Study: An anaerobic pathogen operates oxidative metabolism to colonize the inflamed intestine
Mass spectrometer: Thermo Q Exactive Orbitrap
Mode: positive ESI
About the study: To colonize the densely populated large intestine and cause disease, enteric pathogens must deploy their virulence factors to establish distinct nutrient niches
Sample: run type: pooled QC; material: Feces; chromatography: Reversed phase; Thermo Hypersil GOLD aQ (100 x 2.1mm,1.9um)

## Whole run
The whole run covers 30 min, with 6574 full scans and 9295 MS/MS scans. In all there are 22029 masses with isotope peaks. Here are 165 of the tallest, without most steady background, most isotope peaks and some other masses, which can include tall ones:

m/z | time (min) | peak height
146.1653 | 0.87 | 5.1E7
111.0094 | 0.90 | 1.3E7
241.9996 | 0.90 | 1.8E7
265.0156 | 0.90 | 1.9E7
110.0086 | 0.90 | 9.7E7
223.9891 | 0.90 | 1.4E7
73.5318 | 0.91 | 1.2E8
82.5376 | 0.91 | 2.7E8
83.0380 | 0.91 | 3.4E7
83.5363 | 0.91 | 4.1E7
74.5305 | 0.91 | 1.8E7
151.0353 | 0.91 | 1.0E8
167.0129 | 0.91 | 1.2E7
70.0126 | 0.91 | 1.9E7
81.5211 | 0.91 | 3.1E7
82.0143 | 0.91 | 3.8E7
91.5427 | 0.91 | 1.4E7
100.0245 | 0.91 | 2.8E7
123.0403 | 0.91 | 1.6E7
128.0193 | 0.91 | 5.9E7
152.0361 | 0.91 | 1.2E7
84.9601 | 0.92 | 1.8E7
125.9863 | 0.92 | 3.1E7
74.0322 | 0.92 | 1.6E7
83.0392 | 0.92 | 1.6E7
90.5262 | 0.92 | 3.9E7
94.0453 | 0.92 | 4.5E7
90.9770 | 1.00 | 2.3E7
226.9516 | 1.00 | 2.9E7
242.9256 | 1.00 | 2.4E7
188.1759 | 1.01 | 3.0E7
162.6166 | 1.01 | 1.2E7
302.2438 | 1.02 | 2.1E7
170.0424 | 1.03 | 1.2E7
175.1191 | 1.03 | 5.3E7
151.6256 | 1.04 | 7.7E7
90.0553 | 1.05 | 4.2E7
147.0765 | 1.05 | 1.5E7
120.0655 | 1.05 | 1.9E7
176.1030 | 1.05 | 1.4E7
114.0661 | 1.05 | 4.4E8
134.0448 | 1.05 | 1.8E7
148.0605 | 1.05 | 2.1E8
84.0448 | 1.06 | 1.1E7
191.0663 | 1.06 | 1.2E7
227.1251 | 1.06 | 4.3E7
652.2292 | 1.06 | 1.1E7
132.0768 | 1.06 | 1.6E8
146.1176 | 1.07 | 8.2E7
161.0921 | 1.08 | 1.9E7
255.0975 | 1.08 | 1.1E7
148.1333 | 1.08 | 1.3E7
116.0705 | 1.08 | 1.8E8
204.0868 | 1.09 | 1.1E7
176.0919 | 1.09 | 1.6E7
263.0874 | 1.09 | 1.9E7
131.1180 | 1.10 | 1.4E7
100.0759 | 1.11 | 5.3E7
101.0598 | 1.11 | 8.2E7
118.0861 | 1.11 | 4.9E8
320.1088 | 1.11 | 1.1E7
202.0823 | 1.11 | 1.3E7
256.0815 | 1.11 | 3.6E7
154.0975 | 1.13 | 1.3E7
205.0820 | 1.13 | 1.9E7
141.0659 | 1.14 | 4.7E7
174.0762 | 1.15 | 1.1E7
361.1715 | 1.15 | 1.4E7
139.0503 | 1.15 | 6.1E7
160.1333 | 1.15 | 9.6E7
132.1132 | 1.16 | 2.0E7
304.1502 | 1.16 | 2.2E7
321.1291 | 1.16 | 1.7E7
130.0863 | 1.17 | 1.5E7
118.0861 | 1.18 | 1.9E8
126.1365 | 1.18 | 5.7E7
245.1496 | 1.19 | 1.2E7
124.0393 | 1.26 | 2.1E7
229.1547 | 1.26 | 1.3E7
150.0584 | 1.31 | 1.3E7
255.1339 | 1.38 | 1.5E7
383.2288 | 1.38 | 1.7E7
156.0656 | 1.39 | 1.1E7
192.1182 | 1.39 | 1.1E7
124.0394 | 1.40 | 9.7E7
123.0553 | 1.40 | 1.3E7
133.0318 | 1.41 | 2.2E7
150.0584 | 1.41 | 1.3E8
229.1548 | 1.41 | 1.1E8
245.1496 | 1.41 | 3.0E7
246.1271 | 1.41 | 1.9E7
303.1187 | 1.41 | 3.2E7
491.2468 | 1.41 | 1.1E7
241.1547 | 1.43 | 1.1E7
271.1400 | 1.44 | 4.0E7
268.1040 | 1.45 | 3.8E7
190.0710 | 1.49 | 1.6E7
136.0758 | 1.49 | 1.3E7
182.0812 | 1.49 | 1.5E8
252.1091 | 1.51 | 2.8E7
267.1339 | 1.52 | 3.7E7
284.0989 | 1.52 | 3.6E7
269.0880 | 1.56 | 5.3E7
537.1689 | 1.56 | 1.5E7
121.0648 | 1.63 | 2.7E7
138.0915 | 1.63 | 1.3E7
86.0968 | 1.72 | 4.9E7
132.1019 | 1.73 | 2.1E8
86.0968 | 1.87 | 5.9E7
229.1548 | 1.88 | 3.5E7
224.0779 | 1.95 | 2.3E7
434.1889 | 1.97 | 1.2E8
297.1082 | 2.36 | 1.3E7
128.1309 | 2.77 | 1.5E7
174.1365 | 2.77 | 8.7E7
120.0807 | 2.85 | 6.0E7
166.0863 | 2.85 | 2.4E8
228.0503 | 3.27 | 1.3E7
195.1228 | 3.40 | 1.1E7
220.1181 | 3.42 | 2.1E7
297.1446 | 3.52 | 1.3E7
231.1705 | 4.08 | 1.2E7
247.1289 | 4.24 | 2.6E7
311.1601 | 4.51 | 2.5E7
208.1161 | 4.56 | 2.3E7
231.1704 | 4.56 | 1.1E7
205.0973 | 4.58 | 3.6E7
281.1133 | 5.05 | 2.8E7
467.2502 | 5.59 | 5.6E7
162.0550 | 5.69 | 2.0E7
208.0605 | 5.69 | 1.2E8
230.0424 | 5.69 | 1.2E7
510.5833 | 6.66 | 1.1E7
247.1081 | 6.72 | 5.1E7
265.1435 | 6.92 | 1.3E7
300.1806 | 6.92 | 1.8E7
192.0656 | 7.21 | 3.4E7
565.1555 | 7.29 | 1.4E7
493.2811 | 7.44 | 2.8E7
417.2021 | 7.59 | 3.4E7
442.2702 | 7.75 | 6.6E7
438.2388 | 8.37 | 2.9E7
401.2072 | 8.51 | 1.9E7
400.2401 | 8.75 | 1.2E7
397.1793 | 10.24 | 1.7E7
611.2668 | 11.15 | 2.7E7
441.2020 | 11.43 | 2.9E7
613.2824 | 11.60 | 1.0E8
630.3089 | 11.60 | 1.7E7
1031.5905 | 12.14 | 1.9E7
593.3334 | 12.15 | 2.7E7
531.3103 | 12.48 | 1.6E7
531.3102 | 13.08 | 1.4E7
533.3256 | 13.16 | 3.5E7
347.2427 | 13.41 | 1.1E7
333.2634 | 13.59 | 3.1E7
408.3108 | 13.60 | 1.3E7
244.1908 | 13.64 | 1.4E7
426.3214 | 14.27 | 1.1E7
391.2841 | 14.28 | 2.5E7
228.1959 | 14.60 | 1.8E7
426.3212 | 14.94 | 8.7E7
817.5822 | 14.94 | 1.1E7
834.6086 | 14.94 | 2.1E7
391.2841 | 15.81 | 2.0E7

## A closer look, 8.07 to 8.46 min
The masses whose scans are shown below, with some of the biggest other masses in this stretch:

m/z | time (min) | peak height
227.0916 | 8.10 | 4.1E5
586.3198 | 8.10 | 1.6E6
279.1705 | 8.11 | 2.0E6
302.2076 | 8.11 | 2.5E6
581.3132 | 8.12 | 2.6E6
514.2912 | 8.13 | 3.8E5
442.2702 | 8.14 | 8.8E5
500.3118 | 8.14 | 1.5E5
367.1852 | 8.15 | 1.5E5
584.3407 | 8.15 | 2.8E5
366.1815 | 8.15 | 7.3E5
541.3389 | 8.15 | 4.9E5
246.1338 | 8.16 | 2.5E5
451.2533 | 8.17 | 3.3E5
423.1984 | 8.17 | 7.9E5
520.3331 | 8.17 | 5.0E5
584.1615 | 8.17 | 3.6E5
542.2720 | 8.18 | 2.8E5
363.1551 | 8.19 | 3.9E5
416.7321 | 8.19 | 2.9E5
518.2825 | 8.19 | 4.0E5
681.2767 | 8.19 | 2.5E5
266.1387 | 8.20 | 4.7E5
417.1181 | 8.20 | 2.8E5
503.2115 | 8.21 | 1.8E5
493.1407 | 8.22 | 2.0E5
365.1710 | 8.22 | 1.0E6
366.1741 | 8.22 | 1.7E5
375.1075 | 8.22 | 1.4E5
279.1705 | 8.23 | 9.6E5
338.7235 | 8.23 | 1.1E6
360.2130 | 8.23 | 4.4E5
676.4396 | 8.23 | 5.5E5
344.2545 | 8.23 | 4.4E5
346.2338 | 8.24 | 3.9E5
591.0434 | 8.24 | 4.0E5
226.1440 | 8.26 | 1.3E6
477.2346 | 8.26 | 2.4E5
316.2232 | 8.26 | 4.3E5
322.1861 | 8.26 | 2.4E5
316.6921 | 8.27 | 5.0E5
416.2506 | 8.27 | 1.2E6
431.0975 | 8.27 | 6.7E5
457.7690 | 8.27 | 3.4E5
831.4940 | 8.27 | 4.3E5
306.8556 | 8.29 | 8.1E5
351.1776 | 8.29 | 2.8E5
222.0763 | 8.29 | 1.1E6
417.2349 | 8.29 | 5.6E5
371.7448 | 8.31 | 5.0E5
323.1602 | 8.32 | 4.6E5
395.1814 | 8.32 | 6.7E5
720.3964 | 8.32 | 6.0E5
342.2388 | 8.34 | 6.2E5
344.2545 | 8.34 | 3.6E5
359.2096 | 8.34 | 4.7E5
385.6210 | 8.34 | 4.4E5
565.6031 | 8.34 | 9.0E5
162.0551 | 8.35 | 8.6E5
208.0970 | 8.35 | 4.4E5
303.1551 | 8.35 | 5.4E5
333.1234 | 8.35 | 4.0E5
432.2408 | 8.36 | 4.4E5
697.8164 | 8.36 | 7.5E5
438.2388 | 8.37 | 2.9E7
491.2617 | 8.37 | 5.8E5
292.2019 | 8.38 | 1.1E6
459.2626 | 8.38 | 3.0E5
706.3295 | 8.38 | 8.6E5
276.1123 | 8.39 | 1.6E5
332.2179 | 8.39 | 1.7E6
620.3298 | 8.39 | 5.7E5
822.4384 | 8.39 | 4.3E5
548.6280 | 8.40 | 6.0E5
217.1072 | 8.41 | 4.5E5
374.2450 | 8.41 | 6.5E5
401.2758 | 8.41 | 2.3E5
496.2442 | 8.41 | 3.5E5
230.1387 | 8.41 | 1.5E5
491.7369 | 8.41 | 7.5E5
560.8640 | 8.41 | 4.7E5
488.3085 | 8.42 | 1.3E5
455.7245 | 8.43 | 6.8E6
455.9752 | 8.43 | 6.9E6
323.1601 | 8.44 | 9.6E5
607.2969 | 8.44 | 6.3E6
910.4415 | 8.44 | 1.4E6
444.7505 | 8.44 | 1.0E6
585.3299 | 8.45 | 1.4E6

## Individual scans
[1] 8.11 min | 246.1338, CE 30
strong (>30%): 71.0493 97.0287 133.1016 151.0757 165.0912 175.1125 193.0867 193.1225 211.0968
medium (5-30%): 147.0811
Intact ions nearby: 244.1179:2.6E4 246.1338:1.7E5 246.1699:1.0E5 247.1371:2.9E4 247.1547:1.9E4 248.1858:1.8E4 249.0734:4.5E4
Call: Ion C11H20NO5+, likely [M+NH4]+ of C11H16O5; structure open.
Fragment ions: 211.0968 C11H15O4+; 193.0867 C11H13O3+; 165.0912 C10H13O2+; 151.0757 C9H11O2+; 147.0811 C10H11O+; 133.1016 C10H13+; 97.0287 C5H5O2+; 71.0493 C4H7O+

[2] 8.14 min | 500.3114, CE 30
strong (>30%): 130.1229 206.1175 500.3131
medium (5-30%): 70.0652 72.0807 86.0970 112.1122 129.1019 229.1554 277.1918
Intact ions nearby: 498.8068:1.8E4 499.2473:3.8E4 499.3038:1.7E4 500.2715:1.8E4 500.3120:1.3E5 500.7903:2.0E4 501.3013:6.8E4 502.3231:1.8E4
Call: Small ions: 130.1229 C7H16NO+, 129.1019 C6H13N2O+, 112.1122 C7H14N+, 72.0807 C4H10N+, 70.0652 C4H8N+. Commonly read as 70.0652 (proline immonium), though other structures fit. Formula candidates: C28H42N3O5+, score 0.13.

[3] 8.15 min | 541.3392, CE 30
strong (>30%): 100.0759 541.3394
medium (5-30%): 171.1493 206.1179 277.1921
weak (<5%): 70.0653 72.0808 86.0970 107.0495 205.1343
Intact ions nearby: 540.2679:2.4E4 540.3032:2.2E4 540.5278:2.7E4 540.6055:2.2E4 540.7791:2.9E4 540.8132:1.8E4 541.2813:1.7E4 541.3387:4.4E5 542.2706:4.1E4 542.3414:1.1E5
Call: Ion C30H45N4O5+, likely [M+H]+ of C30H44N4O5; structure open. Class: Phenols.
Ranked candidates for C30H44N4O5 [M+H]+: CC(=O)NCCCNCCCCN(CCCNC(=O)CCc1ccc(O)cc1)C(=O)CCc1ccc(O)cc1 (in silico) (20%); not listed (80%)
Fragment ions: 541.3394 C30H45N4O5+ (precursor); 277.1921 C16H25N2O2+; 206.1179 C12H16NO2+; 205.1343 C12H17N2O+; 171.1493 C9H19N2O+; 107.0495 C7H7O+; 100.0759 C5H10NO+; 86.0970 C5H12N+; 72.0808 C4H10N+; 70.0653 C4H8N+

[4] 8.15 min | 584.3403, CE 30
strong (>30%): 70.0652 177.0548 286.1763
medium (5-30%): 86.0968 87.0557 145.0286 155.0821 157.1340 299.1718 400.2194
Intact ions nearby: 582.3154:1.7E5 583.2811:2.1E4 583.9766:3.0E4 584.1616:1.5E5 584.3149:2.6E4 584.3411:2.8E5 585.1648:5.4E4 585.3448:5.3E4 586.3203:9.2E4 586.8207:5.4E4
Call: Small ions: 157.1340 C8H17N2O+, 155.0821 C7H11N2O2+, 87.0557 C3H7N2O+, 86.0968 C5H12N+, 70.0652 C4H8N+. Commonly read as 86.0968 (leucine or isoleucine immonium), 70.0652 (proline immonium), though other structures fit.

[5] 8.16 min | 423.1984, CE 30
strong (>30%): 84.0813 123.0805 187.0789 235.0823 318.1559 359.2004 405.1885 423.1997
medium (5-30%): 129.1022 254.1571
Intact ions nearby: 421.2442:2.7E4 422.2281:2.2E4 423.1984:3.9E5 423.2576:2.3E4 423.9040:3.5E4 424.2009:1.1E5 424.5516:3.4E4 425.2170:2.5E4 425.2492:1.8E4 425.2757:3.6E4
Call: Ion C18H35N2O5S2+, likely [M+H]+ of C18H34N2O5S2; structure open. Class: Carboxylic acids and derivatives.
Fragment ions: 423.1997 C18H35N2O5S2+ (precursor); 405.1885 C18H33N2O4S2+; 359.2004 C17H31N2O4S+; 318.1559 C15H28NO2S2+; 254.1571 C14H24NOS+; 235.0823 C10H19O2S2+; 187.0789 C9H15O2S+; 129.1022 C6H13N2O+; 123.0805 C8H11O+; 84.0813 C5H10N+

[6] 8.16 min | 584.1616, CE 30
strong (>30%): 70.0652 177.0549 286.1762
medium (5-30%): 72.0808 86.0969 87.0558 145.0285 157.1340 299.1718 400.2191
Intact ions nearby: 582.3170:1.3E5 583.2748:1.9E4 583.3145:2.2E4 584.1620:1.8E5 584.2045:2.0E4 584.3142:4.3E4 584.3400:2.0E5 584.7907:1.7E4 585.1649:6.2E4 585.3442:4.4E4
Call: Best ion formula, uncertain: C25H30NO15+. The spectrum may be mixed.
Fragment ions: 177.0549 C10H9O3+; 145.0285 C9H5O2+

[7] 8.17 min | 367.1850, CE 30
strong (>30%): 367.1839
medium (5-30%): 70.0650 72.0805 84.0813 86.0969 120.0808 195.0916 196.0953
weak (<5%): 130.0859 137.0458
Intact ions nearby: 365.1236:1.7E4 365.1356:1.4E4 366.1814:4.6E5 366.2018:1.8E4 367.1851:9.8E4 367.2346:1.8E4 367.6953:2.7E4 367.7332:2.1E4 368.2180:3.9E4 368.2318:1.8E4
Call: Best ion formula, uncertain: C21H24N3O3+. What was isolated is the M+1 isotope of that ion.

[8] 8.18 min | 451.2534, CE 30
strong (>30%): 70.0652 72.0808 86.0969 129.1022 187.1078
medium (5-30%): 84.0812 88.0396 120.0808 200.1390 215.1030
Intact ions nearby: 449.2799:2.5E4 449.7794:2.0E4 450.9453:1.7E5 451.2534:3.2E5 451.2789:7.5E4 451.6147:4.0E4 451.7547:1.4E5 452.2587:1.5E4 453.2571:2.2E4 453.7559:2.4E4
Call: Small ions: 129.1022 C6H13N2O+, 120.0808 C8H10N+, 88.0396 C3H6NO2+, 86.0969 C5H12N+, 84.0812 C5H10N+, 72.0808 C4H10N+, 70.0652 C4H8N+. Commonly read as 86.0969 (leucine or isoleucine immonium), 84.0812 (lysine or pipecolate immonium), 70.0652 (proline immonium), though other structures fit. The spectrum may be mixed.

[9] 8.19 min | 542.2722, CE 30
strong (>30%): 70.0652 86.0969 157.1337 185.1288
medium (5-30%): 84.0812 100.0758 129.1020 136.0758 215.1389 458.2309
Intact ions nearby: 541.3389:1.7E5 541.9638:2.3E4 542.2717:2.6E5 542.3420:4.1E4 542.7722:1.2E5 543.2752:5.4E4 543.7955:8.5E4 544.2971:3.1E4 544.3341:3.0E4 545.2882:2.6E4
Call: Small ions: 157.1337 C8H17N2O+, 136.0758 C8H10NO+, 129.1020 C6H13N2O+, 100.0758 C5H10NO+, 86.0969 C5H12N+, 84.0812 C5H10N+, 70.0652 C4H8N+. Commonly read as 136.0758 (tyrosine immonium), 86.0969 (leucine or isoleucine immonium), 84.0812 (lysine or pipecolate immonium), though other structures fit.

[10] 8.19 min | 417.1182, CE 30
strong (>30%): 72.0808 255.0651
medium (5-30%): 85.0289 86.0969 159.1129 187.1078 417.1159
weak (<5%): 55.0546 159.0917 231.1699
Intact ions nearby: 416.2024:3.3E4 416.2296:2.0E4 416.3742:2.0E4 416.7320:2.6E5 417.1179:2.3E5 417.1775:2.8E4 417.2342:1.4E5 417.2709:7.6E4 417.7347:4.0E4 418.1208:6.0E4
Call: [M+H]+ of C21H20O9; probably Daidzin, O=c1c(-c2ccc(O)cc2)coc2cc(OC3OC(CO)C(O)C(O)C3O)ccc12 or a near isomer. A better scan would help confirm this. The spectrum may be mixed.
Fragment ions: 417.1159 C21H21O9+ (precursor); 255.0651 C15H11O4+; 85.0289 C4H5O2+; 55.0546 C4H7+

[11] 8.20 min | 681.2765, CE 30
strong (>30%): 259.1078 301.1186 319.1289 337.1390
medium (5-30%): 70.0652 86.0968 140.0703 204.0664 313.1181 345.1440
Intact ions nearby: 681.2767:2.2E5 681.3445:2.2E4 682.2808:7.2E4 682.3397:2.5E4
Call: Small ions: 140.0703 C7H10NO2+, 86.0968 C5H12N+, 70.0652 C4H8N+. Formula candidates: C34H41N4O11+, score 0.36.

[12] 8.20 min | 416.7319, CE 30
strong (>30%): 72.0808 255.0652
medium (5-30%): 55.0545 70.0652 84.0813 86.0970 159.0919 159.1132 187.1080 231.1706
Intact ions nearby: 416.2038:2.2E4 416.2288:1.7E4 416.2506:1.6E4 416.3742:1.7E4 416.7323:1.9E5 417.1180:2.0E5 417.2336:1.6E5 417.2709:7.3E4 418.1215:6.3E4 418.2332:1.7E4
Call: Small ions: 159.1132 C7H15N2O2+, 159.0919 C10H11N2+, 86.0970 C5H12N+, 84.0813 C5H10N+, 72.0808 C4H10N+, 70.0652 C4H8N+, 55.0545 C4H7+. Commonly read as 86.0970 (leucine or isoleucine immonium), though other structures fit. The spectrum may be mixed.

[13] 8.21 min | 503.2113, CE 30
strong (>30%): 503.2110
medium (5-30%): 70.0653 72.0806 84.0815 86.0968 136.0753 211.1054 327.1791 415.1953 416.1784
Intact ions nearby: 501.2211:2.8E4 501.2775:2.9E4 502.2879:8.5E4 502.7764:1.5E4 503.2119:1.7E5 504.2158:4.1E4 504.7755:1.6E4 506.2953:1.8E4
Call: Ion C22H32N4NaO8+, likely [M+Na]+ of C22H32N4O8; structure open. Another ion of the same compound would help confirm this.
Fragment ions: 503.2110 C22H32N4NaO8+ (precursor); 416.1784 C19H27N3NaO6+; 415.1953 C19H28N4NaO5+; 327.1791 C16H24N4NaO2+; 211.1054 C8H16N2NaO3+; 136.0753 C8H10NO+; 86.0968 C5H12N+; 84.0815 C5H10N+; 72.0806 C4H10N+; 70.0653 C4H8N+

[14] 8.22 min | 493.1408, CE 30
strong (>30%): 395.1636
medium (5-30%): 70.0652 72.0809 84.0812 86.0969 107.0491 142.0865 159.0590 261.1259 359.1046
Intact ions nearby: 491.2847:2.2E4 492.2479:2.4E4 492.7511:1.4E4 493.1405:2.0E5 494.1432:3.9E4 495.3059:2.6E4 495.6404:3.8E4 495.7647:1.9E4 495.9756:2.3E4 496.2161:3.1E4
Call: Precursor loses H3PO4 to 395.1636. Small ions: 142.0865 C7H12NO2+, 107.0491 C7H7O+, 86.0969 C5H12N+, 84.0812 C5H10N+, 72.0809 C4H10N+, 70.0652 C4H8N+.

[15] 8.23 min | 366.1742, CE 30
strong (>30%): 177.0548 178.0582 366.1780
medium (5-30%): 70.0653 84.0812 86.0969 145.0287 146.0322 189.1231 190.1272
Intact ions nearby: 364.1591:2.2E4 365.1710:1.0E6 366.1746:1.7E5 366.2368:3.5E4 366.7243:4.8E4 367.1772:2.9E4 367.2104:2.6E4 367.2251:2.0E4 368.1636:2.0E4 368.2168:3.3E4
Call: Ion C18H25N2O6+, likely [M+H]+ of C18H24N2O6; structure open. Class: Cinnamic acids and derivatives. What was isolated is the M+1 isotope of that ion.

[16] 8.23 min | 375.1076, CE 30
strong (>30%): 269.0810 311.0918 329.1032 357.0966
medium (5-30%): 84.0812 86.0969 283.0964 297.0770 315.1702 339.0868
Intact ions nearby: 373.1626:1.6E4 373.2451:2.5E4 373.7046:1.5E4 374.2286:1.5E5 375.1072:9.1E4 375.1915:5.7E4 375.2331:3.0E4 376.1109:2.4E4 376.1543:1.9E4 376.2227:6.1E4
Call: Precursor loses H2O to 357.0966, 2 H2O to 339.0868, CH2O2 to 329.1032, CH2O2 + H2O to 311.0918. Small ions: 86.0969 C5H12N+, 84.0812 C5H10N+. Commonly read as 86.0969 (leucine or isoleucine immonium), 84.0812 (lysine or pipecolate immonium), though other structures fit.

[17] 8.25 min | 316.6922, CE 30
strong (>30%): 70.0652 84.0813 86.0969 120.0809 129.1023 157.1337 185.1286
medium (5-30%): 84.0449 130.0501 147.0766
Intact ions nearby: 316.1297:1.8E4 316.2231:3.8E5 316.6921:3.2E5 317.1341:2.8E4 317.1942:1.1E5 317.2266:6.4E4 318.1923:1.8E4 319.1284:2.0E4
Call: Small ions: 86.0969 C5H12N+, 84.0813 C5H10N+, 84.0449 C4H6NO+, 70.0652 C4H8N+. Commonly read as 86.0969 (leucine or isoleucine immonium), 84.0813 (lysine or pipecolate immonium), 84.0449 (glutamate or glutamine fragment), though other structures fit. The spectrum may be mixed.

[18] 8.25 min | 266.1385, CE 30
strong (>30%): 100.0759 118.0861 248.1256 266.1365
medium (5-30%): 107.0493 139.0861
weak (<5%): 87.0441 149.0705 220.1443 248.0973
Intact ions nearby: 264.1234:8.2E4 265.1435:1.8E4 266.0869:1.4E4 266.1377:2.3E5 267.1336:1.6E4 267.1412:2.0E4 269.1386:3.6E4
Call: Small ions: 118.0861 C5H12NO2+, 107.0493 C7H7O+, 100.0759 C5H10NO+.

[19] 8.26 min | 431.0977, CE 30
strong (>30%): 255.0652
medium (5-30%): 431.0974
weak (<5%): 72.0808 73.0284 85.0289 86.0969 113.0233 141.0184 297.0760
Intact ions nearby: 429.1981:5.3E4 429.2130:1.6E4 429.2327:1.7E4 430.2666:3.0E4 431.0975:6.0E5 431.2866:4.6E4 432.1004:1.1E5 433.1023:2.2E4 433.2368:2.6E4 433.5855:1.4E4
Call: Ion C21H19O10+, likely [M+H]+ of C21H18O10; structure open.
Fragment ions: 431.0974 C21H19O10+ (precursor); 255.0652 C15H11O4+

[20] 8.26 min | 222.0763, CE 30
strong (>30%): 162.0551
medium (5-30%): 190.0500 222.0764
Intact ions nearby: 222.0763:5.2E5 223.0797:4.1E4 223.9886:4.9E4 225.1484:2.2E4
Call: Ion C11H12NO4+, likely [M+H]+ of C11H11NO4; structure open.
Fragment ions: 222.0764 C11H12NO4+ (precursor); 190.0500 C10H8NO3+; 162.0551 C9H8NO2+

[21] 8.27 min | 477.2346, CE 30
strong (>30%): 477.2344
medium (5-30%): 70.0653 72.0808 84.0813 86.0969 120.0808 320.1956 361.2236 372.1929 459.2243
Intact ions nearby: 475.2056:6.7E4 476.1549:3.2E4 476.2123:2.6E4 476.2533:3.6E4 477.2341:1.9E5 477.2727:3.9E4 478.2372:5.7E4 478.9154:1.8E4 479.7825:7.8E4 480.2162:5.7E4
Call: Precursor loses H2O to 459.2243. Small ions: 120.0808 C8H10N+, 86.0969 C5H12N+, 84.0813 C5H10N+, 72.0808 C4H10N+, 70.0653 C4H8N+. Commonly read as 120.0808 (phenylalanine immonium), 86.0969 (leucine or isoleucine immonium), 84.0813 (lysine or pipecolate immonium), though other structures fit.

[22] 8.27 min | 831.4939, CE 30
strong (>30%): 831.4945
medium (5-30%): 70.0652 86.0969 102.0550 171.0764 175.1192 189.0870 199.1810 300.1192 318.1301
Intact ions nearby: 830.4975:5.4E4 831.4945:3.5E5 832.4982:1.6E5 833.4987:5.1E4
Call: Best ion formula, uncertain: C36H67N10O12+.
Fragment ions: 831.4945 C36H67N10O12+ (precursor); 318.1301 C12H20N3O7+; 300.1192 C12H18N3O6+; 199.1810 C11H23N2O+; 189.0870 C7H13N2O4+; 175.1192 C6H15N4O2+; 171.0764 C7H11N2O3+; 102.0550 C4H8NO2+; 86.0969 C5H12N+; 70.0652 C4H8N+

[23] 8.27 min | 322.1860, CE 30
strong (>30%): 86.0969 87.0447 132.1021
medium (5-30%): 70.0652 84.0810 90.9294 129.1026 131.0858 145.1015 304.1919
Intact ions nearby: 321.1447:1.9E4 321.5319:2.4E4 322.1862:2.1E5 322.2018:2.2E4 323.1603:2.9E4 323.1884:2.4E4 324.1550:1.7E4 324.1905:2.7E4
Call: Small ions: 132.1021 C6H14NO2+, 129.1026 C6H13N2O+, 86.0969 C5H12N+, 84.0810 C5H10N+, 70.0652 C4H8N+. Commonly read as 86.0969 (leucine or isoleucine immonium), 84.0810 (lysine or pipecolate immonium), 70.0652 (proline immonium), though other structures fit.

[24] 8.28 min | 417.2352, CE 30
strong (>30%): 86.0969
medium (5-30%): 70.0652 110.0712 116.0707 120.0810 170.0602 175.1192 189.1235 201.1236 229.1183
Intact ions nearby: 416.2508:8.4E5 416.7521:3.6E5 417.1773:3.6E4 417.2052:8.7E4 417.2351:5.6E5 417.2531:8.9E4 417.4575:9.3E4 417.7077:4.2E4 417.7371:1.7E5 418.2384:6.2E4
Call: Best ion formula, uncertain: C18H33N4O7+. The call may need more than this one scan. The spectrum may be mixed.
Fragment ions: 229.1183 C10H17N2O4+; 201.1236 C9H17N2O3+; 189.1235 C8H17N2O3+; 175.1192 C6H15N4O2+; 170.0602 C11H8NO+; 120.0810 C8H10N+; 116.0707 C5H10NO2+; 110.0712 C5H8N3+; 86.0969 C5H12N+; 70.0652 C4H8N+

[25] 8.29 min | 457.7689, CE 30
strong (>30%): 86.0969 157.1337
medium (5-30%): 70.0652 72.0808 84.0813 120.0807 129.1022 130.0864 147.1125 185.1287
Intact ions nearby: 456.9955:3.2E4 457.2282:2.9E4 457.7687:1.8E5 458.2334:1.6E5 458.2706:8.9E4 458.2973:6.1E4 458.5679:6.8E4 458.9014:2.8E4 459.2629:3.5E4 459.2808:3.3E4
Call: Small ions: 157.1337 C8H17N2O+, 147.1125 C6H15N2O2+, 130.0864 C6H12NO2+, 129.1022 C6H13N2O+, 120.0807 C8H10N+, 86.0969 C5H12N+, 84.0813 C5H10N+, 72.0808 C4H10N+, 70.0652 C4H8N+. Commonly read as 120.0807 (phenylalanine immonium), 86.0969 (leucine or isoleucine immonium), 84.0813 (lysine or pipecolate immonium), though other structures fit. The spectrum may be mixed.

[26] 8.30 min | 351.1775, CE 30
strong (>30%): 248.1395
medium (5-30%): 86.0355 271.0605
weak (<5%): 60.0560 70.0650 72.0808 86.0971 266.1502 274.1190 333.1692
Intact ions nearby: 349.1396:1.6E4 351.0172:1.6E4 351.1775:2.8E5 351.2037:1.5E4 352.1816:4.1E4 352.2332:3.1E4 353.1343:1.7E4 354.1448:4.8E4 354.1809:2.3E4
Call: Unassigned.

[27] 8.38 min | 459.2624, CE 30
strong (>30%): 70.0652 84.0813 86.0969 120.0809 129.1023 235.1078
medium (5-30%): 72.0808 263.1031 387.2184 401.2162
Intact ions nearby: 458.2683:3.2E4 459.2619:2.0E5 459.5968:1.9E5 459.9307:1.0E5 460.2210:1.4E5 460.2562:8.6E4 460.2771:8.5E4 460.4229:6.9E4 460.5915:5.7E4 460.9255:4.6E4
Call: Small ions: 129.1023 C6H13N2O+, 120.0809 C8H10N+, 86.0969 C5H12N+, 84.0813 C5H10N+, 72.0808 C4H10N+, 70.0652 C4H8N+. Commonly read as 120.0809 (phenylalanine immonium), 86.0969 (leucine or isoleucine immonium), 84.0813 (lysine or pipecolate immonium), though other structures fit. The spectrum may be mixed.

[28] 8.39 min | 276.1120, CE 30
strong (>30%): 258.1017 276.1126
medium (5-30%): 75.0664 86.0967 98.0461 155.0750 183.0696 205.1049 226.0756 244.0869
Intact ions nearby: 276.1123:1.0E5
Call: Reads as metal adduct ion.

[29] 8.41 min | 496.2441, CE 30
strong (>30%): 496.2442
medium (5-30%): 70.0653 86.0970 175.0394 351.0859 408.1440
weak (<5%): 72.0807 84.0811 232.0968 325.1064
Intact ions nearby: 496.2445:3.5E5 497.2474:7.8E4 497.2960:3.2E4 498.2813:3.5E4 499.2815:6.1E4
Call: Ion C27H34N3O6+, likely [M+H]+ of C27H33N3O6; structure open.
Ranked candidates for C27H33N3O6 [M+H]+: COc1ccc2cc1Oc1cc(cc(OC)c1O)C=CC(=O)NCCCCNCCCNC(=O)C=C2 (7%); COc1cc2ccc1Oc1cc(cc(OC)c1O)C=CC(=O)NCCCCNCCCNC(=O)C=C2 (in silico) (5%); COc1c2ccc(c1OC)Oc1cc(ccc1O)C=CC(=O)NCCCNCCCCNC(=O)C=C2 (4%); not listed (84%)
Fragment ions: 496.2442 C27H34N3O6+ (precursor); 408.1440 C23H22NO6+; 351.0859 C20H15O6+; 232.0968 C13H14NO3+; 175.0394 C10H7O3+; 86.0970 C5H12N+; 84.0811 C5H10N+; 72.0807 C4H10N+; 70.0653 C4H8N+

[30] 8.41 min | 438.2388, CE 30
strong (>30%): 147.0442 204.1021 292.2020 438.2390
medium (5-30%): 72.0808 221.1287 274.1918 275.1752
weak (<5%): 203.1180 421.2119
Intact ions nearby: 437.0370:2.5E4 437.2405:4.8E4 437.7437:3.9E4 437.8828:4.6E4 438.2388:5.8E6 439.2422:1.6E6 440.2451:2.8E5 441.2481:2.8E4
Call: Composition C25H32N3O4+; not identified further.
Fragment ions: 438.2390 C25H32N3O4+ (precursor); 421.2119 C25H29N2O4+; 292.2020 C16H26N3O2+; 275.1752 C16H23N2O2+; 274.1918 C16H24N3O+; 221.1287 C12H17N2O2+; 204.1021 C12H14NO2+; 203.1180 C12H15N2O+; 147.0442 C9H7O2+; 72.0808 C4H10N+

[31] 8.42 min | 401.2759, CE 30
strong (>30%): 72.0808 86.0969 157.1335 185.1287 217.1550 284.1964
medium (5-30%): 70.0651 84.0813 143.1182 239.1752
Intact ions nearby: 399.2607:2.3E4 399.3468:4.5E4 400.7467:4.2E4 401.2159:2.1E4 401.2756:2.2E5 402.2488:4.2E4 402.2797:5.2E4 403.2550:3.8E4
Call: Ion C19H37N4O5+, likely [M+H]+ of C19H36N4O5; structure open. Class: Polypeptides.
Ranked candidates for C19H36N4O5 [M+H]+: CCC(C)C(NC(=O)C(C)N)C(=O)NC(C(=O)NC(C(=O)O)C(C)C)C(C)C (29%); CC(C)CC(NC(=O)C(C)N)C(=O)NC(C(=O)NC(C(=O)O)C(C)C)C(C)C (in silico) (3%); not listed (68%)
Fragment ions: 284.1964 C14H26N3O3+; 239.1752 C13H23N2O2+; 217.1550 C10H21N2O3+; 185.1287 C9H17N2O2+; 157.1335 C8H17N2O+; 143.1182 C7H15N2O+; 86.0969 C5H12N+; 84.0813 C5H10N+; 72.0808 C4H10N+; 70.0651 C4H8N+

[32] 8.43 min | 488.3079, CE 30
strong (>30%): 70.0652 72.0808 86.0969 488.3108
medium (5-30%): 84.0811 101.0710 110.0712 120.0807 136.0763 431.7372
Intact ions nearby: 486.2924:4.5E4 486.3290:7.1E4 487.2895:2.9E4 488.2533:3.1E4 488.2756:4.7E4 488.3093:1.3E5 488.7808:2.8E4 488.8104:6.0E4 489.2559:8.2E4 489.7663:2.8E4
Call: Best ion formula, uncertain: C22H42N5O7+. The call may need more than this one scan. The spectrum may be mixed.
Fragment ions: 488.3108 C22H42N5O7+ (precursor); 136.0763 C8H10NO+; 120.0807 C8H10N+; 110.0712 C5H8N3+; 101.0710 C4H9N2O+; 86.0969 C5H12N+; 84.0811 C5H10N+; 72.0808 C4H10N+; 70.0652 C4H8N+

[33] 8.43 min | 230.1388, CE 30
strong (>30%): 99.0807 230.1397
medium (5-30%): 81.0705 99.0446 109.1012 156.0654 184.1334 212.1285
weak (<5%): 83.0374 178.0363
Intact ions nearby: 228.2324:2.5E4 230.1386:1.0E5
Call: Composition C11H20NO4+; not identified further. Class: Carboxylic acids and derivatives.
Fragment ions: 230.1397 C11H20NO4+ (precursor); 212.1285 C11H18NO3+; 184.1334 C10H18NO2+; 156.0654 C7H10NO3+; 109.1012 C8H13+; 99.0807 C6H11O+; 99.0446 C5H7O2+; 81.0705 C6H9+

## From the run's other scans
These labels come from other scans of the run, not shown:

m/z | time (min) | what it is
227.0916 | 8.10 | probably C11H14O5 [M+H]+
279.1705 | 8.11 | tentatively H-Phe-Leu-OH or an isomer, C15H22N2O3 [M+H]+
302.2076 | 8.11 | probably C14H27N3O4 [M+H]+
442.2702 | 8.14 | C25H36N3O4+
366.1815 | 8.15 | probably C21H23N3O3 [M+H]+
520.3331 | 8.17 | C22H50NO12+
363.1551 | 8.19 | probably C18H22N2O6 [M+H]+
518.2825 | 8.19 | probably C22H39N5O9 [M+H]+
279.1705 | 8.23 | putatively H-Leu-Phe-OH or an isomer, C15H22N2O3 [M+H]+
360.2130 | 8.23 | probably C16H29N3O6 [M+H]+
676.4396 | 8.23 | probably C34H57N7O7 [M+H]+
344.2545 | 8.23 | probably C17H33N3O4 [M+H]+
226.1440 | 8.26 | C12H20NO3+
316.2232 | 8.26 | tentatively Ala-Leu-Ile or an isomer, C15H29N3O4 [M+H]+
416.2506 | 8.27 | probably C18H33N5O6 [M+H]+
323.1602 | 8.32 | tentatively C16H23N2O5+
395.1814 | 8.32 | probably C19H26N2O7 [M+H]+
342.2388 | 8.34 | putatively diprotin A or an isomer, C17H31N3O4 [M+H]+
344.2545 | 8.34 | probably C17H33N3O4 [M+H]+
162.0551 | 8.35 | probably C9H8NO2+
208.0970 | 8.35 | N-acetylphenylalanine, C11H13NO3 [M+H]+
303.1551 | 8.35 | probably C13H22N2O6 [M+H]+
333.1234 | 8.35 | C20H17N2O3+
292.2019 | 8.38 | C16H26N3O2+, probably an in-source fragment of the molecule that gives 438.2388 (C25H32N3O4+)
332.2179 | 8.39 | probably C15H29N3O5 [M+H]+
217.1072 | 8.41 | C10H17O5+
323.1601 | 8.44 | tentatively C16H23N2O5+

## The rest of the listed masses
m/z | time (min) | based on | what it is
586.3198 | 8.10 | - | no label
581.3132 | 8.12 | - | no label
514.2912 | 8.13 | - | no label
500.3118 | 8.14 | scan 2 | no label
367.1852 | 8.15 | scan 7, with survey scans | probably an isotope peak of 366.1815
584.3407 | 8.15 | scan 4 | no label
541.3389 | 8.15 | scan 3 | probably C30H44N4O5 [M+H]+
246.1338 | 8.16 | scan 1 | probably C11H16O5 [M+NH4]+
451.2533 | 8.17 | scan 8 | no label
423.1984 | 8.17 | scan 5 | probably C18H34N2O5S2 [M+H]+
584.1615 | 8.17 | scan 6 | tentatively C25H30NO15+ (the spectrum may be mixed)
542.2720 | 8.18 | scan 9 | no label
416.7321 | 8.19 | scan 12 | no label
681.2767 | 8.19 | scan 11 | no label
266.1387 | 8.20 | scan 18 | no label
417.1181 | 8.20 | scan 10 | likely Daidzin or an isomer, C21H20O9 [M+H]+ (the spectrum may be mixed)
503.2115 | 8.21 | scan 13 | probably C22H32N4O8 [M+Na]+
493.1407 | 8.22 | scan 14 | no label
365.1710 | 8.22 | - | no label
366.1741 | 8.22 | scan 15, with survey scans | probably an isotope peak of 365.1710
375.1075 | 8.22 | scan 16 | no label
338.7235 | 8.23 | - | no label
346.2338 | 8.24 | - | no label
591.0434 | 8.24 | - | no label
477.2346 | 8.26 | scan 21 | no label
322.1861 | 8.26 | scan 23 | no label
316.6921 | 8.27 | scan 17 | no label
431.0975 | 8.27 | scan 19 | probably C21H18O10 [M+H]+
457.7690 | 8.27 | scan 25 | no label
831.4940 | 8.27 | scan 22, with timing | probably [2M+H]+ of the molecule that gives 416.2506 (C18H33N5O6)
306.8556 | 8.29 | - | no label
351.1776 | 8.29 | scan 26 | no label
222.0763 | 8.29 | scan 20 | probably C11H11NO4 [M+H]+
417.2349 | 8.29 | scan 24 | tentatively C18H33N4O7+ (the spectrum may be mixed)
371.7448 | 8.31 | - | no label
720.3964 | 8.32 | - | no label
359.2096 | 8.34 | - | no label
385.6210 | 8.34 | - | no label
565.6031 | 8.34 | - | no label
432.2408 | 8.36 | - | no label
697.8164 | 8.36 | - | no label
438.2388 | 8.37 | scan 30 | C25H32N3O4+
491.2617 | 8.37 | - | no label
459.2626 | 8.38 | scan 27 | no label
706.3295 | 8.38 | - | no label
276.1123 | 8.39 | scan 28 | probably a metal adduct ion
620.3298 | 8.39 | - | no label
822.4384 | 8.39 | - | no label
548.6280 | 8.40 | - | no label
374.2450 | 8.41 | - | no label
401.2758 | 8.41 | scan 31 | probably C19H36N4O5 [M+H]+
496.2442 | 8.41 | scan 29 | probably C27H33N3O6 [M+H]+
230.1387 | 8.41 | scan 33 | C11H20NO4+
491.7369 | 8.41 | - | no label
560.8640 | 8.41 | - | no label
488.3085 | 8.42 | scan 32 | tentatively C22H42N5O7+ (the spectrum may be mixed)
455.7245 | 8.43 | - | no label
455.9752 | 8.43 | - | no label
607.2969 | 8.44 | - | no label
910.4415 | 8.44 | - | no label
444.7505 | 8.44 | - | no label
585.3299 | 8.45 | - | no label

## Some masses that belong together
- At 8.27 min, 2 masses probably come from one molecule, C18H33N5O6: 416.2506 [M+H]+ and 831.4940 [2M+H]+.